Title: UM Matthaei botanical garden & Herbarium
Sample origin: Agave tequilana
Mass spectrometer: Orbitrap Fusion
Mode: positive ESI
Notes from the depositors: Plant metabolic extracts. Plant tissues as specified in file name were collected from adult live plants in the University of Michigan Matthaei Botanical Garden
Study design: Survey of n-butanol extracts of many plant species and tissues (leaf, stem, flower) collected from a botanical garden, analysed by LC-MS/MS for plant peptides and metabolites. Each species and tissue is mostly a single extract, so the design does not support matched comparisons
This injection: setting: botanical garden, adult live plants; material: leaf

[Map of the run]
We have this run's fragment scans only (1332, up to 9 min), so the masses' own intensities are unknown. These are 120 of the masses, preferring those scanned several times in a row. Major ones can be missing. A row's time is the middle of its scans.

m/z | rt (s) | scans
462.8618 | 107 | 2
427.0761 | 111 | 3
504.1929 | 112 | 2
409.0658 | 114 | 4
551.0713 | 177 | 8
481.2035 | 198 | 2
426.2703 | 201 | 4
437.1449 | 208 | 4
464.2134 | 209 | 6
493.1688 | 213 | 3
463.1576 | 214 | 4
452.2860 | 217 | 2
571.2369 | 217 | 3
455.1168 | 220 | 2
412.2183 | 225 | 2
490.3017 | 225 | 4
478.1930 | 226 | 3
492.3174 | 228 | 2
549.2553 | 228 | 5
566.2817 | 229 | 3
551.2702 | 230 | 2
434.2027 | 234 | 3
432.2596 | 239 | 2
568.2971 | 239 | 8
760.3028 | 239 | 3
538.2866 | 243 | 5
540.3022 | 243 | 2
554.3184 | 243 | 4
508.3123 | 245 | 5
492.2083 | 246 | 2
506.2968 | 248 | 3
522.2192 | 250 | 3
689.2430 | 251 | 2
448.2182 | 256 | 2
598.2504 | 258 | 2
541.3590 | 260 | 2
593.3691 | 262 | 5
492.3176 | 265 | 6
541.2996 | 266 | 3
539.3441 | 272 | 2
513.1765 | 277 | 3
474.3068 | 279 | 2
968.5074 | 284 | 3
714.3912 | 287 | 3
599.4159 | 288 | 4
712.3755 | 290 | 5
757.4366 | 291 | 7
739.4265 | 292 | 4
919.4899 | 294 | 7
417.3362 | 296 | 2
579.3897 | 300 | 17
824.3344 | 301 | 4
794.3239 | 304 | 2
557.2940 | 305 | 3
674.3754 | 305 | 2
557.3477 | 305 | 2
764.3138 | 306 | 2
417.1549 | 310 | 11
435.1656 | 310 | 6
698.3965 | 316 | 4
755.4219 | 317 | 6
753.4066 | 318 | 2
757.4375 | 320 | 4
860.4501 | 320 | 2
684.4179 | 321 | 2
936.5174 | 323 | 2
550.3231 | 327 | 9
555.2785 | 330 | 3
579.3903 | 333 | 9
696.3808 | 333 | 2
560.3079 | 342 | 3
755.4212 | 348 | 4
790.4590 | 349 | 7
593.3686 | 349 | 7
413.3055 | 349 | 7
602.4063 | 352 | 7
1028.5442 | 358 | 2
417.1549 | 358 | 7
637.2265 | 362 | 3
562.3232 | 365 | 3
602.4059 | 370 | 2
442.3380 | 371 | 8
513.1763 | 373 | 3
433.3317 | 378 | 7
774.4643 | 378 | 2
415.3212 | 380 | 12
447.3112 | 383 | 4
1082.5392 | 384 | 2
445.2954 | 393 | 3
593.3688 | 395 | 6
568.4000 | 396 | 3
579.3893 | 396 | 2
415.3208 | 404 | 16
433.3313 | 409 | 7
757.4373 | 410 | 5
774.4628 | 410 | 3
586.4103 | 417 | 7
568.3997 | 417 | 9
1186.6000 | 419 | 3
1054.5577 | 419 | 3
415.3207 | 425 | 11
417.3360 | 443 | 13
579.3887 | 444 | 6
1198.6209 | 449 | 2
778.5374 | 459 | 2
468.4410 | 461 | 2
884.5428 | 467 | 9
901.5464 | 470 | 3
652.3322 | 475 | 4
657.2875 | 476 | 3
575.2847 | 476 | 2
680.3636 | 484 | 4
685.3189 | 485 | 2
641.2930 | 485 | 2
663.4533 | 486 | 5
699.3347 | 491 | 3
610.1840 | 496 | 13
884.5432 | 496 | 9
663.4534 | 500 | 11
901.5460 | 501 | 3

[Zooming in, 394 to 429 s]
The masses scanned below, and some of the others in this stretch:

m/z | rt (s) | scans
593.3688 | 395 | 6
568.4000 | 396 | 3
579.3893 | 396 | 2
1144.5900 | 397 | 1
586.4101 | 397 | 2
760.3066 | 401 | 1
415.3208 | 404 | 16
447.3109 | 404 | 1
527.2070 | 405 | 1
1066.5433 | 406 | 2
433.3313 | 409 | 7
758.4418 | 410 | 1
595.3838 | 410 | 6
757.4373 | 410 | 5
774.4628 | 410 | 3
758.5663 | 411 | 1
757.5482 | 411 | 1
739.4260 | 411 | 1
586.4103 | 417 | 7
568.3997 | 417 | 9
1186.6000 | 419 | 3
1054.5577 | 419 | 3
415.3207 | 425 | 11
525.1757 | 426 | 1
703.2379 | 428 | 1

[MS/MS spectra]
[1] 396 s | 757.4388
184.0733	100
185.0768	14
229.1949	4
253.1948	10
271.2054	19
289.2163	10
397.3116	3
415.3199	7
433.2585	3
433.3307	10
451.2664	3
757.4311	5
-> Ranked ion formulas (unconfirmed): C40H61N4O10+ 0.08.

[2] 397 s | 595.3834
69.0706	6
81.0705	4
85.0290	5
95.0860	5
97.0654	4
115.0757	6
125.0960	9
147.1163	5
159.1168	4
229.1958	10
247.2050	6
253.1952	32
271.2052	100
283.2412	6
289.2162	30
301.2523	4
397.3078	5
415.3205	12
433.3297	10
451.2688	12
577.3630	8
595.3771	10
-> Ion C33H55O9+, likely [M+H]+ of C33H54O9; structure open.
Assigned peaks: 69.0706 C5H9+ | 85.0290 C4H5O2+ | 95.0860 C7H11+ | 97.0654 C6H9O+ | 115.0757 C6H11O2+ | 125.0960 C8H13O+ | 147.1163 C11H15+ | 159.1168 C12H15+ | 229.1958 C17H25+ | 247.2050 C17H27O+ | 253.1952 C19H25+ | 271.2052 C19H27O+ | 283.2412 C21H31+ | 289.2162 C19H29O2+ | 301.2523 C21H33O+ | 415.3205 C27H43O3+ | 451.2688 C25H39O7+ | 595.3771 C33H55O9+ (precursor)

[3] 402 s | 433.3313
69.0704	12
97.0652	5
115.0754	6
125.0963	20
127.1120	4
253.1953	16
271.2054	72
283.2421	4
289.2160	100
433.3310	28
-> Ion C27H45O4+, likely [M+H]+ of C27H44O4; structure open. Likely class: Prenol lipids.
Assigned peaks: 69.0704 C5H9+ | 97.0652 C6H9O+ | 115.0754 C6H11O2+ | 125.0963 C8H13O+ | 127.1120 C8H15O+ | 271.2054 C19H27O+ | 289.2160 C19H29O2+ | 433.3310 C27H45O4+ (precursor)

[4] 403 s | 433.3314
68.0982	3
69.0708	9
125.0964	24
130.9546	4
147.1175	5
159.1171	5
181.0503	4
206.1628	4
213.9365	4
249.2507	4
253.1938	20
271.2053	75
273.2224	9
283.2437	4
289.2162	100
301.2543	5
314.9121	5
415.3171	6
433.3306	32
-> Ion C27H45O4+, likely [M+H]+ of C27H44O4; structure open. Likely class: Prenol lipids.
Assigned peaks: 69.0708 C5H9+ | 125.0964 C8H13O+ | 147.1175 C11H15+ | 159.1171 C12H15+ | 181.0503 C9H9O4+ | 271.2053 C19H27O+ | 289.2162 C19H29O2+ | 433.3306 C27H45O4+ (precursor)

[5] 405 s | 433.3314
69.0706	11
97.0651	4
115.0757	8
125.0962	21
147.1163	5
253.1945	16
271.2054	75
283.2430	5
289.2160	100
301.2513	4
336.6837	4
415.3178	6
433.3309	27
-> Ion C27H45O4+, likely [M+H]+ of C27H44O4; structure open. Likely class: Prenol lipids.
Assigned peaks: 69.0706 C5H9+ | 115.0757 C6H11O2+ | 125.0962 C8H13O+ | 147.1163 C11H15+ | 271.2054 C19H27O+ | 283.2430 C21H31+ | 289.2160 C19H29O2+ | 433.3309 C27H45O4+ (precursor)

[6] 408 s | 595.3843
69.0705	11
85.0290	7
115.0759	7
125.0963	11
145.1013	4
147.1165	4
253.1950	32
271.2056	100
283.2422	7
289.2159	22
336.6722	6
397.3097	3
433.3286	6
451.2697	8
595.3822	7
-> Ion C33H55O9+, likely [M+H]+ of C33H54O9; structure open. Likely class: Steroids and steroid derivatives.
Assigned peaks: 69.0705 C5H9+ | 85.0290 C4H5O2+ | 115.0759 C6H11O2+ | 125.0963 C8H13O+ | 147.1165 C11H15+ | 253.1950 C19H25+ | 271.2056 C19H27O+ | 283.2422 C21H31+ | 289.2159 C19H29O2+ | 451.2697 C25H39O7+ | 595.3822 C33H55O9+ (precursor)

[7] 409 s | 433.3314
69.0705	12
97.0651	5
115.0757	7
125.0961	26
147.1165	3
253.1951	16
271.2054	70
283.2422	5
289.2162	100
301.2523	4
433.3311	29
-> Composition C27H45O4+; not identified further. Likely class: Prenol lipids.
Assigned peaks: 69.0705 C5H9+ | 97.0651 C6H9O+ | 115.0757 C6H11O2+ | 125.0961 C8H13O+ | 271.2054 C19H27O+ | 283.2422 C21H31+ | 289.2162 C19H29O2+ | 433.3311 C27H45O4+ (precursor)

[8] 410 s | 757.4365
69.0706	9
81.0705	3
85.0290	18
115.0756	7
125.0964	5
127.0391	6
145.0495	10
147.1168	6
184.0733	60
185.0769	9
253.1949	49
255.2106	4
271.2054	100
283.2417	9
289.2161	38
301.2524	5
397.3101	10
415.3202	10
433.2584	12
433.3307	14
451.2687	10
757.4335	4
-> Ranked ion formulas (unconfirmed): C39H65O14+ 0.16. Neutral losses: C12H20O10 to 433.3307. Low-mass fragments fit 147.1168 C11H15+, 145.0495 C6H9O4+, 127.0391 C6H7O3+, 115.0756 C6H11O2+.

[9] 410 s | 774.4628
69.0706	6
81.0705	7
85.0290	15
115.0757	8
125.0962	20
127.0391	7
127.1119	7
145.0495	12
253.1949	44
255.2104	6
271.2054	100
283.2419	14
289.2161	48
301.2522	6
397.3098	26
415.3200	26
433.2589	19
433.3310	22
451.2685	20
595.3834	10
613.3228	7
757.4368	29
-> Ion C39H68NO14+, likely [M+NH4]+ of C39H64O14; structure open. Likely class: Steroids and steroid derivatives.
Assigned peaks: 69.0706 C5H9+ | 81.0705 C6H9+ | 85.0290 C4H5O2+ | 115.0757 C6H11O2+ | 125.0962 C8H13O+ | 127.0391 C6H7O3+ | 127.1119 C8H15O+ | 145.0495 C6H9O4+ | 253.1949 C19H25+ | 255.2104 C19H27+ | 271.2054 C19H27O+ | 283.2419 C21H31+ | 289.2161 C19H29O2+ | 301.2522 C21H33O+ | 397.3098 C27H41O2+ | 415.3200 C27H43O3+ | 433.2589 C25H37O6+ | 433.3310 C27H45O4+ | 451.2685 C25H39O7+ | 595.3834 C33H55O9+ | 613.3228 C31H49O12+ | 757.4368 C39H65O14+ loss of NH3

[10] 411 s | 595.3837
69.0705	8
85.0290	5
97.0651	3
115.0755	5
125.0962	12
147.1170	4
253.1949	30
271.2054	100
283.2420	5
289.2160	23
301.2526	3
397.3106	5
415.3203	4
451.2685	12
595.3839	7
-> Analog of Timosaponin a1 (CC1CCC2(OC1)OC1CC3C4CCC5CC(OC6OC(CO)C(O)C(O)C6O)CCC5(C)C4CCC3(C)C1C2C); mass difference +15.9949, +O. That gives C33H54O9 ([M+H]+). The scaffold is a hypothesis.
Assigned peaks: 69.0705 C5H9+ | 85.0290 C4H5O2+ | 97.0651 C6H9O+ | 115.0755 C6H11O2+ | 147.1170 C11H15+ | 271.2054 C19H27O+ | 289.2160 C19H29O2+ | 301.2526 C21H33O+ | 451.2685 C25H39O7+ | 595.3839 C33H55O9+ (precursor)

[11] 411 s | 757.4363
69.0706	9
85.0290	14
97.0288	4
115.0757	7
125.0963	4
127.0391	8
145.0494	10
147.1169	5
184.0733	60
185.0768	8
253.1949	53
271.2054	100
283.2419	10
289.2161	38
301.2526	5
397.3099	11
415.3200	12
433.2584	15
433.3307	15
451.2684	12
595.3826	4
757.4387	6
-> Appears at about the same time as scan 9, and the two masses fit one molecule, C39H64O14, as [M+NH4]+ there and [M+H]+ here. From this scan alone: Ranked ion formulas (unconfirmed): C39H65O14+ 0.15. Neutral losses: C12H20O10 to 433.3307. Low-mass fragments fit 147.1169 C11H15+, 145.0494 C6H9O4+, 127.0391 C6H7O3+, 115.0757 C6H11O2+.

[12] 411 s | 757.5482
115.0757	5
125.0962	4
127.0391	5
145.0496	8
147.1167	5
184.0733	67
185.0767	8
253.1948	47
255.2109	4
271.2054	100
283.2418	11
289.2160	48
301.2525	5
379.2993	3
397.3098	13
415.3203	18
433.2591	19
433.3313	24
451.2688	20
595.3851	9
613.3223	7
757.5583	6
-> Ranked ion formulas (unconfirmed): C43H73N4O7+ 0.15. Low-mass fragments fit 145.0496 C6H9O4+.

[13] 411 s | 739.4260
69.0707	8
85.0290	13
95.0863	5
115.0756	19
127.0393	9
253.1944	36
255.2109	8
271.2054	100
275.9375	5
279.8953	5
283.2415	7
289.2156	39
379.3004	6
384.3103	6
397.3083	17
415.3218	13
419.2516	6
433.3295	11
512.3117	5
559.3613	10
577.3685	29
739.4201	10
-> Appears at about the same time as scan 9, and together they fit one molecule, C39H64O14, as [M+NH4]+ there and [M+H-H2O]+ here. Going by this scan only: Low-mass fragments fit 127.0393 C6H7O3+, 115.0756 C6H11O2+.

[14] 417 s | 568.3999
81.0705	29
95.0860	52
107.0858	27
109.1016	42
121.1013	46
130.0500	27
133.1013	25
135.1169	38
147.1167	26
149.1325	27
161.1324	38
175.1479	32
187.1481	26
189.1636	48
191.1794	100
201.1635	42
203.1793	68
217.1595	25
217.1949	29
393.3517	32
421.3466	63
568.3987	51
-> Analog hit: Oleanolic acid | CC1(C)CCC2(C(=O)O)CCC3(C)C(=CCC4C5(C)CCC(O)C(C)(C)C5CCC43C)C2C1 | [M+H-H2O]+ | delta +129.0426 | +C5H7NO3. That gives C35H54NO5+. Treat the relationship as a lead only.
Assigned peaks: 81.0705 C6H9+ | 95.0860 C7H11+ | 107.0858 C8H11+ | 109.1016 C8H13+ | 121.1013 C9H13+ | 133.1013 C10H13+ | 135.1169 C10H15+ | 147.1167 C11H15+ | 149.1325 C11H17+ | 161.1324 C12H17+ | 175.1479 C13H19+ | 187.1481 C14H19+ | 189.1636 C14H21+ | 191.1794 C14H23+ | 201.1635 C15H21+ | 203.1793 C15H23+ | 217.1949 C16H25+ | 393.3517 C29H45+ | 568.3987 C35H54NO5+ (precursor)

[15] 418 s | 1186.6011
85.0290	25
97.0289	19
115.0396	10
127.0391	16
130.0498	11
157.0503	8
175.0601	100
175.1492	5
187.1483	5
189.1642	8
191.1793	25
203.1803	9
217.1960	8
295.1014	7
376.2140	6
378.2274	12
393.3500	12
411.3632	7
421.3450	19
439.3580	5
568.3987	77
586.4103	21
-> Composition C58H92NO24+; not identified further. Another ion of the same compound would help confirm this.
Assigned peaks: 85.0290 C4H5O2+ | 97.0289 C5H5O2+ | 115.0396 C5H7O3+ | 127.0391 C6H7O3+ | 130.0498 C5H8NO3+ | 157.0503 C7H9O4+ | 175.0601 C7H11O5+ | 187.1483 C14H19+ | 189.1642 C14H21+ | 191.1793 C14H23+ | 203.1803 C15H23+ | 217.1960 C16H25+ | 295.1014 C11H19O9+ | 378.2274 C21H32NO5+ | 411.3632 C29H47O+ | 439.3580 C30H47O2+

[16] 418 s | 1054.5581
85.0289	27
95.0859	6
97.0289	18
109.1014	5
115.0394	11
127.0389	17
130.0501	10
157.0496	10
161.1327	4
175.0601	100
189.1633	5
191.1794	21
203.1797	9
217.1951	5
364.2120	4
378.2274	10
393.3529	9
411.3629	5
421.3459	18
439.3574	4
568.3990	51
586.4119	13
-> Ion formula probably C53H84NO20+. Another ion of the same compound would help confirm this.
Assigned peaks: 85.0289 C4H5O2+ | 95.0859 C7H11+ | 97.0289 C5H5O2+ | 109.1014 C8H13+ | 115.0394 C5H7O3+ | 127.0389 C6H7O3+ | 130.0501 C5H8NO3+ | 157.0496 C7H9O4+ | 161.1327 C12H17+ | 175.0601 C7H11O5+ | 189.1633 C14H21+ | 191.1794 C14H23+ | 203.1797 C15H23+ | 217.1951 C16H25+ | 364.2120 C20H30NO5+ | 378.2274 C21H32NO5+ | 411.3629 C29H47O+ | 421.3459 C30H45O+ | 439.3574 C30H47O2+ | 586.4119 C35H56NO6+

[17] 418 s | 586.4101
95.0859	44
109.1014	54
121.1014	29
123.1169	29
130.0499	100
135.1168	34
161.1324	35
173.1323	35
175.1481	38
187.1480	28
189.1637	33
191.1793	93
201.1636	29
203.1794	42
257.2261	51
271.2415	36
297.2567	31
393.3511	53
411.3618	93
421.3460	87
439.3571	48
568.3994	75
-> Composition C35H56NO6+; not identified further.
Assigned peaks: 95.0859 C7H11+ | 109.1014 C8H13+ | 121.1014 C9H13+ | 123.1169 C9H15+ | 130.0499 C5H8NO3+ | 135.1168 C10H15+ | 161.1324 C12H17+ | 173.1323 C13H17+ | 175.1481 C13H19+ | 187.1480 C14H19+ | 189.1637 C14H21+ | 191.1793 C14H23+ | 201.1636 C15H21+ | 203.1794 C15H23+ | 257.2261 C19H29+ | 271.2415 C20H31+ | 297.2567 C22H33+ | 393.3511 C29H45+ | 411.3618 C29H47O+ | 421.3460 C30H45O+ | 439.3571 C30H47O2+ | 568.3994 C35H54NO5+ loss of H2O

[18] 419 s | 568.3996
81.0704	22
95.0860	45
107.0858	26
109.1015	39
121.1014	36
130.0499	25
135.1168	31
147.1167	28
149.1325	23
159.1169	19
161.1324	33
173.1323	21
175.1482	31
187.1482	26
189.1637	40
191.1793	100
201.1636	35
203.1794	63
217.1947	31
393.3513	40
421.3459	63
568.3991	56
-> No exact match. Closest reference: Oleanolic acid, CC1(C)CCC2(C(=O)O)CCC3(C)C(=CCC4C5(C)CCC(O)C(C)(C)C5CCC43C)C2C1 ([M+H-H2O]+ 439.3571), shifted by +129.0426 (+C5H7NO3). Ion formula C35H54NO5+. The link is tentative.
Assigned peaks: 81.0704 C6H9+ | 95.0860 C7H11+ | 107.0858 C8H11+ | 109.1015 C8H13+ | 121.1014 C9H13+ | 135.1168 C10H15+ | 147.1167 C11H15+ | 149.1325 C11H17+ | 159.1169 C12H15+ | 161.1324 C12H17+ | 175.1482 C13H19+ | 187.1482 C14H19+ | 189.1637 C14H21+ | 191.1793 C14H23+ | 201.1636 C15H21+ | 203.1794 C15H23+ | 217.1947 C16H25+ | 393.3513 C29H45+ | 568.3991 C35H54NO5+ (precursor)

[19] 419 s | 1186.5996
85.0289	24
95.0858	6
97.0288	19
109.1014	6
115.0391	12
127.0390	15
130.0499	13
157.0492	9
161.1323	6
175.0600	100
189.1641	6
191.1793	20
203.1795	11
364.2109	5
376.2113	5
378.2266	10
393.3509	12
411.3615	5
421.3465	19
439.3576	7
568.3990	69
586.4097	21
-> Composition C56H93NNaO24+; not identified further. Another ion of the same compound would help confirm this.
Assigned peaks: 85.0289 C4H5O2+ | 95.0858 C7H11+ | 97.0288 C5H5O2+ | 109.1014 C8H13+ | 115.0391 C5H7O3+ | 127.0390 C6H7O3+ | 130.0499 C5H8NO3+ | 157.0492 C7H9O4+ | 161.1323 C12H17+ | 175.0600 C7H11O5+ | 189.1641 C14H21+ | 191.1793 C14H23+ | 203.1795 C15H23+ | 364.2109 C20H30NO5+ | 376.2113 C21H30NO5+ | 378.2266 C21H32NO5+ | 393.3509 C29H45+ | 411.3615 C29H47O+ | 421.3465 C30H45O+ | 439.3576 C30H47O2+

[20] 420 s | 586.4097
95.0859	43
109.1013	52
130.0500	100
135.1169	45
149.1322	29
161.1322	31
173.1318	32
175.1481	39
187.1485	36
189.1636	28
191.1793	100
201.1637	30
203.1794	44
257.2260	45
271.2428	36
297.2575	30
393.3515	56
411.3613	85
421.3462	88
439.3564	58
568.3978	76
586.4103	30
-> Composition C35H56NO6+; not identified further.
Assigned peaks: 95.0859 C7H11+ | 109.1013 C8H13+ | 130.0500 C5H8NO3+ | 135.1169 C10H15+ | 149.1322 C11H17+ | 161.1322 C12H17+ | 173.1318 C13H17+ | 175.1481 C13H19+ | 187.1485 C14H19+ | 189.1636 C14H21+ | 191.1793 C14H23+ | 201.1637 C15H21+ | 203.1794 C15H23+ | 257.2260 C19H29+ | 271.2428 C20H31+ | 297.2575 C22H33+ | 393.3515 C29H45+ | 411.3613 C29H47O+ | 421.3462 C30H45O+ | 439.3564 C30H47O2+ | 586.4103 C35H56NO6+ (precursor)

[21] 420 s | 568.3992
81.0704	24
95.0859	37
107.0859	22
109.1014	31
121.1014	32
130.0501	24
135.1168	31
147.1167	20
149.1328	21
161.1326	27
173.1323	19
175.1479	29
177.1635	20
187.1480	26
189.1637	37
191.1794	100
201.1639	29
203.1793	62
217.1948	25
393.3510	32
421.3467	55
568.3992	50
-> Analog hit: Oleanolic acid | CC1(C)CCC2(C(=O)O)CCC3(C)C(=CCC4C5(C)CCC(O)C(C)(C)C5CCC43C)C2C1 | [M+H-H2O]+ | delta +129.0426 | +C5H7NO3. Ion formula C35H54NO5+. Reads as a glutamyl residue added. The scaffold is a hypothesis.
Assigned peaks: 81.0704 C6H9+ | 95.0859 C7H11+ | 107.0859 C8H11+ | 109.1014 C8H13+ | 121.1014 C9H13+ | 135.1168 C10H15+ | 147.1167 C11H15+ | 149.1328 C11H17+ | 161.1326 C12H17+ | 175.1479 C13H19+ | 177.1635 C13H21+ | 187.1480 C14H19+ | 189.1637 C14H21+ | 191.1794 C14H23+ | 201.1639 C15H21+ | 203.1793 C15H23+ | 217.1948 C16H25+ | 393.3510 C29H45+ | 568.3992 C35H54NO5+ (precursor)

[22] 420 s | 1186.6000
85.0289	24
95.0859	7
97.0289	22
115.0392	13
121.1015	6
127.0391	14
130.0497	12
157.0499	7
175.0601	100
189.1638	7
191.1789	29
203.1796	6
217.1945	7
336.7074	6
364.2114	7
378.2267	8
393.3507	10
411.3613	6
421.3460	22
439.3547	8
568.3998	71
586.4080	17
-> Composition C56H93NNaO24+; not identified further. Another ion of the same compound would help confirm this.
Assigned peaks: 85.0289 C4H5O2+ | 95.0859 C7H11+ | 97.0289 C5H5O2+ | 115.0392 C5H7O3+ | 121.1015 C9H13+ | 127.0391 C6H7O3+ | 130.0497 C5H8NO3+ | 157.0499 C7H9O4+ | 175.0601 C7H11O5+ | 189.1638 C14H21+ | 191.1789 C14H23+ | 203.1796 C15H23+ | 217.1945 C16H25+ | 364.2114 C20H30NO5+ | 378.2267 C21H32NO5+ | 393.3507 C29H45+ | 411.3613 C29H47O+ | 421.3460 C30H45O+ | 439.3547 C28H48NaO2+

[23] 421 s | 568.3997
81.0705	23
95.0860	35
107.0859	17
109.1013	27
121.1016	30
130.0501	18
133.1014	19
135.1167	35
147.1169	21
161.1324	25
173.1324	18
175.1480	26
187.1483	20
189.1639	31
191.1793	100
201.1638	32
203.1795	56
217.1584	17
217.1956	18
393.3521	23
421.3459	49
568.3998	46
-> Composition C35H54NO5+; not identified further. Likely class: Prenol lipids.
Chance of each structure for C35H55NO6 [M+H-H2O]+: CC1CCC2(C(=O)NC(CCC(=O)O)C(=O)O)CCC3(C)C(=CCC4C5(C)CCC(O)C(C)(C)C5CCC43C)C2C1C 10% | C=C(C)C1CCC2(C(=O)NC(CCC(=O)O)C(=O)O)CCC3(C)C(CCC4C5(C)CCC(O)C(C)(C)C5CCC43C)C12 8% | CC1(C)CCC2(C(=O)NC(CCC(=O)O)C(=O)O)CCC3(C)C(=CCC4C5(C)CCC(O)C(C)(C)C5CCC43C)C2C1 6% | other 76%
Assigned peaks: 81.0705 C6H9+ | 95.0860 C7H11+ | 107.0859 C8H11+ | 109.1013 C8H13+ | 121.1016 C9H13+ | 130.0501 C5H8NO3+ | 133.1014 C10H13+ | 135.1167 C10H15+ | 147.1169 C11H15+ | 161.1324 C12H17+ | 173.1324 C13H17+ | 175.1480 C13H19+ | 187.1483 C14H19+ | 189.1639 C14H21+ | 191.1793 C14H23+ | 201.1638 C15H21+ | 203.1795 C15H23+ | 217.1584 C15H21O+ | 217.1956 C16H25+ | 393.3521 C29H45+ | 421.3459 C30H45O+ | 568.3998 C35H54NO5+ (precursor)

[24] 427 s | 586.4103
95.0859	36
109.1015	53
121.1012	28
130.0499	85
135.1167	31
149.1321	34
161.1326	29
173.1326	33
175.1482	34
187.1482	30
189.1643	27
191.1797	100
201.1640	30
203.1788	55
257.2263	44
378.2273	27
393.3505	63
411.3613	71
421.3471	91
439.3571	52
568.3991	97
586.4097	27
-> Composition C35H56NO6+; not identified further.
Assigned peaks: 95.0859 C7H11+ | 109.1015 C8H13+ | 121.1012 C9H13+ | 130.0499 C5H8NO3+ | 135.1167 C10H15+ | 149.1321 C11H17+ | 161.1326 C12H17+ | 173.1326 C13H17+ | 175.1482 C13H19+ | 187.1482 C14H19+ | 189.1643 C14H21+ | 191.1797 C14H23+ | 201.1640 C15H21+ | 203.1788 C15H23+ | 257.2263 C19H29+ | 378.2273 C21H32NO5+ | 393.3505 C29H45+ | 411.3613 C29H47O+ | 421.3471 C30H45O+ | 439.3571 C30H47O2+ | 568.3991 C35H54NO5+ loss of H2O | 586.4097 C35H56NO6+ (precursor)

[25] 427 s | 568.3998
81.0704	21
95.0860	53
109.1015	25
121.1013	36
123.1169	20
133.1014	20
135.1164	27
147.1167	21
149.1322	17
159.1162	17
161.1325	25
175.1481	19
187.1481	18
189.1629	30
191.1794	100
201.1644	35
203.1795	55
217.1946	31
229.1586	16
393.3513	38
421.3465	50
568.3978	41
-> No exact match. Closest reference: Oleanolic acid, CC1(C)CCC2(C(=O)O)CCC3(C)C(=CCC4C5(C)CCC(O)C(C)(C)C5CCC43C)C2C1 ([M+H-H2O]+ 439.3571), shifted by +129.0426 (+C5H7NO3). Ion formula C35H54NO5+. Treat the relationship as a lead only.
Assigned peaks: 81.0704 C6H9+ | 95.0860 C7H11+ | 109.1015 C8H13+ | 121.1013 C9H13+ | 123.1169 C9H15+ | 133.1014 C10H13+ | 135.1164 C10H15+ | 147.1167 C11H15+ | 149.1322 C11H17+ | 159.1162 C12H15+ | 161.1325 C12H17+ | 175.1481 C13H19+ | 187.1481 C14H19+ | 189.1629 C14H21+ | 191.1794 C14H23+ | 201.1644 C15H21+ | 203.1795 C15H23+ | 217.1946 C16H25+ | 393.3513 C29H45+ | 568.3978 C35H54NO5+ (precursor)

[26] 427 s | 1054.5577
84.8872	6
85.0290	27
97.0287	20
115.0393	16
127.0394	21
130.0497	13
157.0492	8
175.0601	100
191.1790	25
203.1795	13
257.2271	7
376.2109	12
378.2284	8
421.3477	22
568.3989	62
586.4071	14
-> Ion C53H84NO20+, likely [M+NH4]+ of C53H80O20; structure open. A better scan would help confirm this.
Assigned peaks: 85.0290 C4H5O2+ | 97.0287 C5H5O2+ | 115.0393 C5H7O3+ | 127.0394 C6H7O3+ | 157.0492 C7H9O4+ | 175.0601 C7H11O5+ | 191.1790 C14H23+ | 203.1795 C15H23+ | 257.2271 C19H29+ | 376.2109 C21H30NO5+ | 378.2284 C21H32NO5+ | 421.3477 C30H45O+ | 586.4071 C32H58O9+•

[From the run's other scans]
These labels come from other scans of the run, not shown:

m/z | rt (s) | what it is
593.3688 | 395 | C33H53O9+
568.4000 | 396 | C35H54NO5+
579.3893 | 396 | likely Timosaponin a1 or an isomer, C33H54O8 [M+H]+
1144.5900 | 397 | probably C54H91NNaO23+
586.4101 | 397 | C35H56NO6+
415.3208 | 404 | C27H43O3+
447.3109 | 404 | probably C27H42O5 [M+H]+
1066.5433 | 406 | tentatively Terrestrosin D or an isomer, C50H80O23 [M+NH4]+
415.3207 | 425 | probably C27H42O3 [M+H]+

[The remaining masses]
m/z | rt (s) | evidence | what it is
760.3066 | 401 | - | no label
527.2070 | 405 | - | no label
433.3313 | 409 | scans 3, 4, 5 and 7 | probably C27H44O4 [M+H]+
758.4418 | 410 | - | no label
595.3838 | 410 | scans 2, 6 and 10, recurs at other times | probably C33H54O9 [M+H]+ (perhaps background, or a peak's tail)
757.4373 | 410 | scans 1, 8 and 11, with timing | probably [M+H]+ of the molecule that gives 774.4628 (C39H64O14)
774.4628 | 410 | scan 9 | probably C39H64O14 [M+NH4]+
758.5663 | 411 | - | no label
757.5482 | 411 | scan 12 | no label
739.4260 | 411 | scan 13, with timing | probably [M+H-H2O]+ of the molecule that gives 774.4628 (C39H64O14)
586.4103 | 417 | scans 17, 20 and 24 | C35H56NO6+
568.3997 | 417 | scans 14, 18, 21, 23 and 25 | C35H54NO5+
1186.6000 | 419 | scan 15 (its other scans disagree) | probably C58H92NO24+
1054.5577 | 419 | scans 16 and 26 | probably C53H80O20 [M+NH4]+
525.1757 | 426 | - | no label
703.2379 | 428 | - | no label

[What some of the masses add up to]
- At 410 s, 3 masses probably come from one molecule, C39H64O14: 774.4628 [M+NH4]+, 757.4373 [M+H]+ and 739.4260 [M+H-H2O]+.